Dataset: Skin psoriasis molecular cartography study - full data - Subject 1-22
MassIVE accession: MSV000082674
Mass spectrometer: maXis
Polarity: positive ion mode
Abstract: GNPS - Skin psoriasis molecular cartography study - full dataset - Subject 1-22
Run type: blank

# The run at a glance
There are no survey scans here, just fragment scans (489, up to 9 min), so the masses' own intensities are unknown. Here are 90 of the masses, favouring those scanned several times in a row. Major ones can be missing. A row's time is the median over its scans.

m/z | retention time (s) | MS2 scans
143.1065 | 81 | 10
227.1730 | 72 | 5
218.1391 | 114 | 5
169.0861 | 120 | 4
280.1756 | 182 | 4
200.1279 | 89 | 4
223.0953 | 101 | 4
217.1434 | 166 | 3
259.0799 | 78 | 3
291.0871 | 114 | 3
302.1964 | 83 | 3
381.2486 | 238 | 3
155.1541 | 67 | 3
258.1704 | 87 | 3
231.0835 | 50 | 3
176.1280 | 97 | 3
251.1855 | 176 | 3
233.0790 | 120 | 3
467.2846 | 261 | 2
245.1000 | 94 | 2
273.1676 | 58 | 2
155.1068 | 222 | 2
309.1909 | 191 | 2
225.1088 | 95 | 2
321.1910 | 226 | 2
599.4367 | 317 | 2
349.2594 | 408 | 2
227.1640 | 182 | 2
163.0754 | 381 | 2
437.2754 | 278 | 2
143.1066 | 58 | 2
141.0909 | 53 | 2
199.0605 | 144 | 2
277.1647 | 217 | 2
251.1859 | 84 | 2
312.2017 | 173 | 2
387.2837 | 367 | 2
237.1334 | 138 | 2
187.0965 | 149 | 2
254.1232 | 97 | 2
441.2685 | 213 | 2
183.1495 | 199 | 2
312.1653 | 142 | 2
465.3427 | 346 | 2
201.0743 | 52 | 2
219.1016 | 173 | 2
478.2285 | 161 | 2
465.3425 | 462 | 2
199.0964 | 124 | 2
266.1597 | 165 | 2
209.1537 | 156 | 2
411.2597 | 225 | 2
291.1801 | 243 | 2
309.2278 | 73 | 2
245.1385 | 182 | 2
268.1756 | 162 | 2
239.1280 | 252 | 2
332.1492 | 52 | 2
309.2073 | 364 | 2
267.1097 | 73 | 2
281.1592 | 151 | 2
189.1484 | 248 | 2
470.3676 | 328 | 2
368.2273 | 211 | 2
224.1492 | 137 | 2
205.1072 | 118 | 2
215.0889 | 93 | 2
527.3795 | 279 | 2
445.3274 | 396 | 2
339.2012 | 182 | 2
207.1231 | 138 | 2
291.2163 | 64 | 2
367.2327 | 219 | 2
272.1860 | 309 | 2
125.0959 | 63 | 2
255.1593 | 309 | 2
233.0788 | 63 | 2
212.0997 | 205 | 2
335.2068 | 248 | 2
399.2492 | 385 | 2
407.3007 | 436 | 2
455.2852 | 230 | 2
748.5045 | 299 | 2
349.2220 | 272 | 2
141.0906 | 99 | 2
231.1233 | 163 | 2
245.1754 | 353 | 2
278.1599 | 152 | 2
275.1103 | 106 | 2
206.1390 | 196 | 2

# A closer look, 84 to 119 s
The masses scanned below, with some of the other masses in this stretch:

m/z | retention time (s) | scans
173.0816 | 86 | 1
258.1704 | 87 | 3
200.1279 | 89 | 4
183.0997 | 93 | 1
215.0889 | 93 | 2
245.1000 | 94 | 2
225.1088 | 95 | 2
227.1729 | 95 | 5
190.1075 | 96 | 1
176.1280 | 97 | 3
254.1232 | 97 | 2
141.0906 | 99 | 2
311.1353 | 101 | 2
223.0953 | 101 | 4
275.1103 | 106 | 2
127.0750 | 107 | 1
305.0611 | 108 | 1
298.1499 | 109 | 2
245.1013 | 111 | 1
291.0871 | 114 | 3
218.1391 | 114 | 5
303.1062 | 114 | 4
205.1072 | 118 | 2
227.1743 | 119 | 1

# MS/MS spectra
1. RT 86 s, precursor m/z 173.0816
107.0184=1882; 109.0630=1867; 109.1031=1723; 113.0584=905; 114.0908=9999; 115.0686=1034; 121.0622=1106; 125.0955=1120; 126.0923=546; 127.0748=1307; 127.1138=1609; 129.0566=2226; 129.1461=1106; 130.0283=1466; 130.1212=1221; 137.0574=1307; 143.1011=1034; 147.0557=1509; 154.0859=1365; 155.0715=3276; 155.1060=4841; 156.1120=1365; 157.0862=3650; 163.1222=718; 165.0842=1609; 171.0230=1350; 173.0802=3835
Tentative composition C8H13O4+. This scan alone may not settle the call. Much of the strong signal is not assigned to this ion.

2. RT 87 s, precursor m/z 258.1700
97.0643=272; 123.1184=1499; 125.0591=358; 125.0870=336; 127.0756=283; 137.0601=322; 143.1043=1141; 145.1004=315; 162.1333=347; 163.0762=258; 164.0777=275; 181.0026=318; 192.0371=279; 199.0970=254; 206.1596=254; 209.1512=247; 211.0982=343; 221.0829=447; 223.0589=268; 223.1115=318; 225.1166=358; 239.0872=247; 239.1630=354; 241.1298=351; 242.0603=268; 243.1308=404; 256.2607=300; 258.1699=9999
Losses from the precursor: C3H9N to 199.0970. No confident formula. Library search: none.

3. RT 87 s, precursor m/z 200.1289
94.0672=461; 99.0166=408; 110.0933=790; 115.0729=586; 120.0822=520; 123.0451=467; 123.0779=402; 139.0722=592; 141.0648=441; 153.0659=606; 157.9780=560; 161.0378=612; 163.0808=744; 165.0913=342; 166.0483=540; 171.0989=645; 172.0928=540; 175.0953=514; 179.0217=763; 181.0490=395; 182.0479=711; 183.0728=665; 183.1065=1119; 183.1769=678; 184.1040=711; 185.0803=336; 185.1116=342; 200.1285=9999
Tentative composition C10H18NO3+. This scan alone may not settle the call.

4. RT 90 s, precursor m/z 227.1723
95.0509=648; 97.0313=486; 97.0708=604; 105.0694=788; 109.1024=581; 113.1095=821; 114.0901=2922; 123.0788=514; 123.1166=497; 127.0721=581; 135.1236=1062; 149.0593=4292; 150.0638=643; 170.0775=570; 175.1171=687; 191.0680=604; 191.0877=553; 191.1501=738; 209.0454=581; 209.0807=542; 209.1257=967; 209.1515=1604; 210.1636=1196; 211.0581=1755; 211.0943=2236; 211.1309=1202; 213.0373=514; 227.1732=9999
Possibly a dimer of the ion at 114.0901. Losses from the precursor: 2 H2O to 191.1501. No confident formula. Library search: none.

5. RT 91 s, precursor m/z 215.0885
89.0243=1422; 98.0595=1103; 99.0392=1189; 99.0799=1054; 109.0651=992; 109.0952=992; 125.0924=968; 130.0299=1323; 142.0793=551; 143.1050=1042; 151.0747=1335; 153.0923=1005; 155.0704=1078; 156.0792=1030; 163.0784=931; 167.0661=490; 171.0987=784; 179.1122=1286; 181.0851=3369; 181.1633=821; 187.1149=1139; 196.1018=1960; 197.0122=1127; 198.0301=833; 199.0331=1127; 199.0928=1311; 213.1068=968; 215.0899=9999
Losses from the precursor: HCl to 179.1122, CO2 to 171.0987. No confident formula. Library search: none.

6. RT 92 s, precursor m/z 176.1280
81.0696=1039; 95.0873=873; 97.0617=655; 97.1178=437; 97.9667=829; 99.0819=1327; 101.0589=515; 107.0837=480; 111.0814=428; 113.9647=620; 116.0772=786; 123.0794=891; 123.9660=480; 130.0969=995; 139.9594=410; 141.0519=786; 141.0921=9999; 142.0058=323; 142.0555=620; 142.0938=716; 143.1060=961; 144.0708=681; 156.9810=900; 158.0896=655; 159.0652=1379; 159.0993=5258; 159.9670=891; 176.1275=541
The ion is C8H18NO3+.
Peaks:
- m/z 176.1275 C8H18NO3+ precursor
- m/z 141.0921 C8H13O2+
- m/z 123.0794 C8H11O+
- m/z 111.0814 C7H11O+
- m/z 101.0589 C5H9O2+
- m/z 81.0696 C6H9+

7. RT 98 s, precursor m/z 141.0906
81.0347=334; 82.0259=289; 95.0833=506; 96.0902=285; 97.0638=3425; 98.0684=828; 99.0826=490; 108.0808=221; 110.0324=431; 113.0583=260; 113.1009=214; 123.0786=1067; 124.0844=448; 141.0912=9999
Tentative composition C8H13O2+. Possibly formed in the source.

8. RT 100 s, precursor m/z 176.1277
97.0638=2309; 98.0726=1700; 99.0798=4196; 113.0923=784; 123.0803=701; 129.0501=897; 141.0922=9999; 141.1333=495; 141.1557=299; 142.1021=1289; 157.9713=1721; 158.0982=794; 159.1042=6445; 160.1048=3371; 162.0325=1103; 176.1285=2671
The ion is C8H18NO3+. This scan alone may not settle the call.

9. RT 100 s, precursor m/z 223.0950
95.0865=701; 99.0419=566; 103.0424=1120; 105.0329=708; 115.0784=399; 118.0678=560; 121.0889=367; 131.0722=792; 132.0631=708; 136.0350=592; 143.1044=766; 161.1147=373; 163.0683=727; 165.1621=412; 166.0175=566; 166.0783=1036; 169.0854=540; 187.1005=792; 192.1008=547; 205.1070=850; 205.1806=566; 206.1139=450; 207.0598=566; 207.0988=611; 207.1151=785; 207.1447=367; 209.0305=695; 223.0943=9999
Tentative composition C10H16NaO4+. This ion alone may not settle the call.

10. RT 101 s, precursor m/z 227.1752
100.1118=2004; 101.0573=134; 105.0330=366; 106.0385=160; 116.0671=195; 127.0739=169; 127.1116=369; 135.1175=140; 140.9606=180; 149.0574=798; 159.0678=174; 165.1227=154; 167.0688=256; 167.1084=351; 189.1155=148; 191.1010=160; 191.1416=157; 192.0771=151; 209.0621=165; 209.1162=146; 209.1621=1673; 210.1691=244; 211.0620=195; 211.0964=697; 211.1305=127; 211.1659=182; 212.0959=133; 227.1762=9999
Likely formula C12H22N2O2 ([M+H]+, ion C12H23N2O2+).

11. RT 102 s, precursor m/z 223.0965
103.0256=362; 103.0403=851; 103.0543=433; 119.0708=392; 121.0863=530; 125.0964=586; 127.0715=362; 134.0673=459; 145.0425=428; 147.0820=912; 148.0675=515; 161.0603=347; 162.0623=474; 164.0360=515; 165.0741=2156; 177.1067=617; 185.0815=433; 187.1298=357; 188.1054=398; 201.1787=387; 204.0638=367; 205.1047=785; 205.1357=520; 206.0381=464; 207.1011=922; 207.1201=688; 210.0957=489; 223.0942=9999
Low-mass fragments fit 119.0708 C5H11O3+, 103.0543 C8H7+. No confident formula. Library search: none.

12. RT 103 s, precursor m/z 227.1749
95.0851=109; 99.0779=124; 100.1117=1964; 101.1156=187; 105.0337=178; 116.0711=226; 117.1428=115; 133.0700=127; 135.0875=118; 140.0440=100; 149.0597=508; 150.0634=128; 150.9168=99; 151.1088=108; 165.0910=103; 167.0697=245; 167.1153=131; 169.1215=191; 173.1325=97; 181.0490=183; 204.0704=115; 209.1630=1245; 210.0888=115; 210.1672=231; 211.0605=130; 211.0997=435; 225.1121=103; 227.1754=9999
Likely formula C12H22N2O2 ([M+H]+, ion C12H23N2O2+).

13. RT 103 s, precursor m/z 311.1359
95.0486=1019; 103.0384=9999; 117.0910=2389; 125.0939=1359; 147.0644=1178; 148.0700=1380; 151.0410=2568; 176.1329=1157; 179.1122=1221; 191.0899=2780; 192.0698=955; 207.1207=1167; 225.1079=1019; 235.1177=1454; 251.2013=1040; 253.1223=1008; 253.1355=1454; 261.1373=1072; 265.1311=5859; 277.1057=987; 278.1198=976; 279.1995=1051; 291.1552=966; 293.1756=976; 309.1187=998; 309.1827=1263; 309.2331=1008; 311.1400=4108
Losses from the precursor: CH2O2 to 265.1311. Low-mass fragments fit 103.0384 C4H7O3+. No confident formula. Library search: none.

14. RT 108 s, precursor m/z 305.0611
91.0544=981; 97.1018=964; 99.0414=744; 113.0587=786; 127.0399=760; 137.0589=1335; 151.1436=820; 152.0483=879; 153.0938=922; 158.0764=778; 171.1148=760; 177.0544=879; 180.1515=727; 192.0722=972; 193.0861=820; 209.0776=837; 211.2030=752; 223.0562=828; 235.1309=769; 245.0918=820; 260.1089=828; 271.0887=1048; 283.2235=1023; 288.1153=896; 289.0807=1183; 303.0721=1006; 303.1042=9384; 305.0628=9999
Low-mass fragments fit 97.1018 C7H13+, 91.0544 C7H7+. No confident formula. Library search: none.

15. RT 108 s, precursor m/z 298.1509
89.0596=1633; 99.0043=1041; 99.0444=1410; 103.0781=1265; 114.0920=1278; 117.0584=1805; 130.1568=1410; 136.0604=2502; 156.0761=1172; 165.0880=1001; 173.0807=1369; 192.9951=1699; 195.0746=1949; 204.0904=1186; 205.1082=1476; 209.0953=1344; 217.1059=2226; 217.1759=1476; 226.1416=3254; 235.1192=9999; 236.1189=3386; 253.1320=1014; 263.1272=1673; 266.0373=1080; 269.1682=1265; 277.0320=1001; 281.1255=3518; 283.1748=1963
Tentative composition C12H20N5O4+.
Peaks:
- m/z 281.1255 C12H17N4O4+
- m/z 235.1192 C11H15N4O2+
- m/z 226.1416 C10H18N4O2+•
- m/z 205.1082 C10H13N4O+
- m/z 204.0904 C11H12N2O2+•
- m/z 195.0746 C7H9N5O2+•
- m/z 165.0880 C5H13N2O4+
- m/z 156.0761 C6H10N3O2+
- m/z 117.0584 C8H7N+•
- m/z 114.0920 C6H12NO+
- m/z 99.0444 C5H7O2+
- m/z 89.0596 C4H9O2+

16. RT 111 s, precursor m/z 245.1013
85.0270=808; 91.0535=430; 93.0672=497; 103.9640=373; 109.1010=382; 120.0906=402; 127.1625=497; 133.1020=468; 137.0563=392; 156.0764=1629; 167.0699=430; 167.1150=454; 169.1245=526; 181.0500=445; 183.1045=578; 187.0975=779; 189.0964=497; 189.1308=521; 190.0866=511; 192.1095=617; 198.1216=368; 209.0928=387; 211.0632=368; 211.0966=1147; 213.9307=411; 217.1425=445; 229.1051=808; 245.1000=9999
Low-mass fragments fit 133.1020 C10H13+, 109.1010 C8H13+. No confident formula. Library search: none.

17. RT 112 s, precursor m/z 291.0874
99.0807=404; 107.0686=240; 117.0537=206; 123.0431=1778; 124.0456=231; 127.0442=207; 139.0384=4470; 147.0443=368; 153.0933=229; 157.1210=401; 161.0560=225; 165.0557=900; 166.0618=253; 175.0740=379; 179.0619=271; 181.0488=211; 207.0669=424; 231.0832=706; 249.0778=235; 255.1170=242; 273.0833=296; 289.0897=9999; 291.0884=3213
The ion is C15H15O6+.

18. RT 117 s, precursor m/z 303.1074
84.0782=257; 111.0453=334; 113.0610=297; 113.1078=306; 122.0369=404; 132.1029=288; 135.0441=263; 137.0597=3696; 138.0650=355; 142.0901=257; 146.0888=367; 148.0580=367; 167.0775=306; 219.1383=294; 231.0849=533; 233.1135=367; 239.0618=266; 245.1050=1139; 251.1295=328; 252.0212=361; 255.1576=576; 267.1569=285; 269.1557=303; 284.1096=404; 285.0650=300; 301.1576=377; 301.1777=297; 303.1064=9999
Low-mass fragments fit 132.1029 C6H14NO2+, 113.1078 C6H13N2+. No confident formula. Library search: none.

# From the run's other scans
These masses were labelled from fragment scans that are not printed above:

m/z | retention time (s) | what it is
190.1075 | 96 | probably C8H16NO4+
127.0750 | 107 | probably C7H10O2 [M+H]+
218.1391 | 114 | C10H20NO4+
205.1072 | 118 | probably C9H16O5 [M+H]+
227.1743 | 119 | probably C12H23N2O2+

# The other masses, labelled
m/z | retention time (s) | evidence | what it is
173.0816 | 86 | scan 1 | tentatively C8H13O4+ (the spectrum may be mixed)
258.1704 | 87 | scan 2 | unknown
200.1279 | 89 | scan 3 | tentatively C10H18NO3+
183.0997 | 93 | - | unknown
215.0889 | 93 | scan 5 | unknown
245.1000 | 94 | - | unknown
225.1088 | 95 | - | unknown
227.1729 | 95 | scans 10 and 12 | probably C12H22N2O2 [M+H]+
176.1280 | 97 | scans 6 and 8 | C8H18NO3+
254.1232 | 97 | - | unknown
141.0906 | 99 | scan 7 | tentatively C8H13O2+
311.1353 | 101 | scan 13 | unknown
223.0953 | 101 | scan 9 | tentatively C10H16NaO4+
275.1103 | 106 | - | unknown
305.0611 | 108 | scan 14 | unknown
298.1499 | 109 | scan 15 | tentatively C12H20N5O4+
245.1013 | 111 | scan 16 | unknown
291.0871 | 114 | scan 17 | probably C15H15O6+
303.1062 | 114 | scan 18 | unknown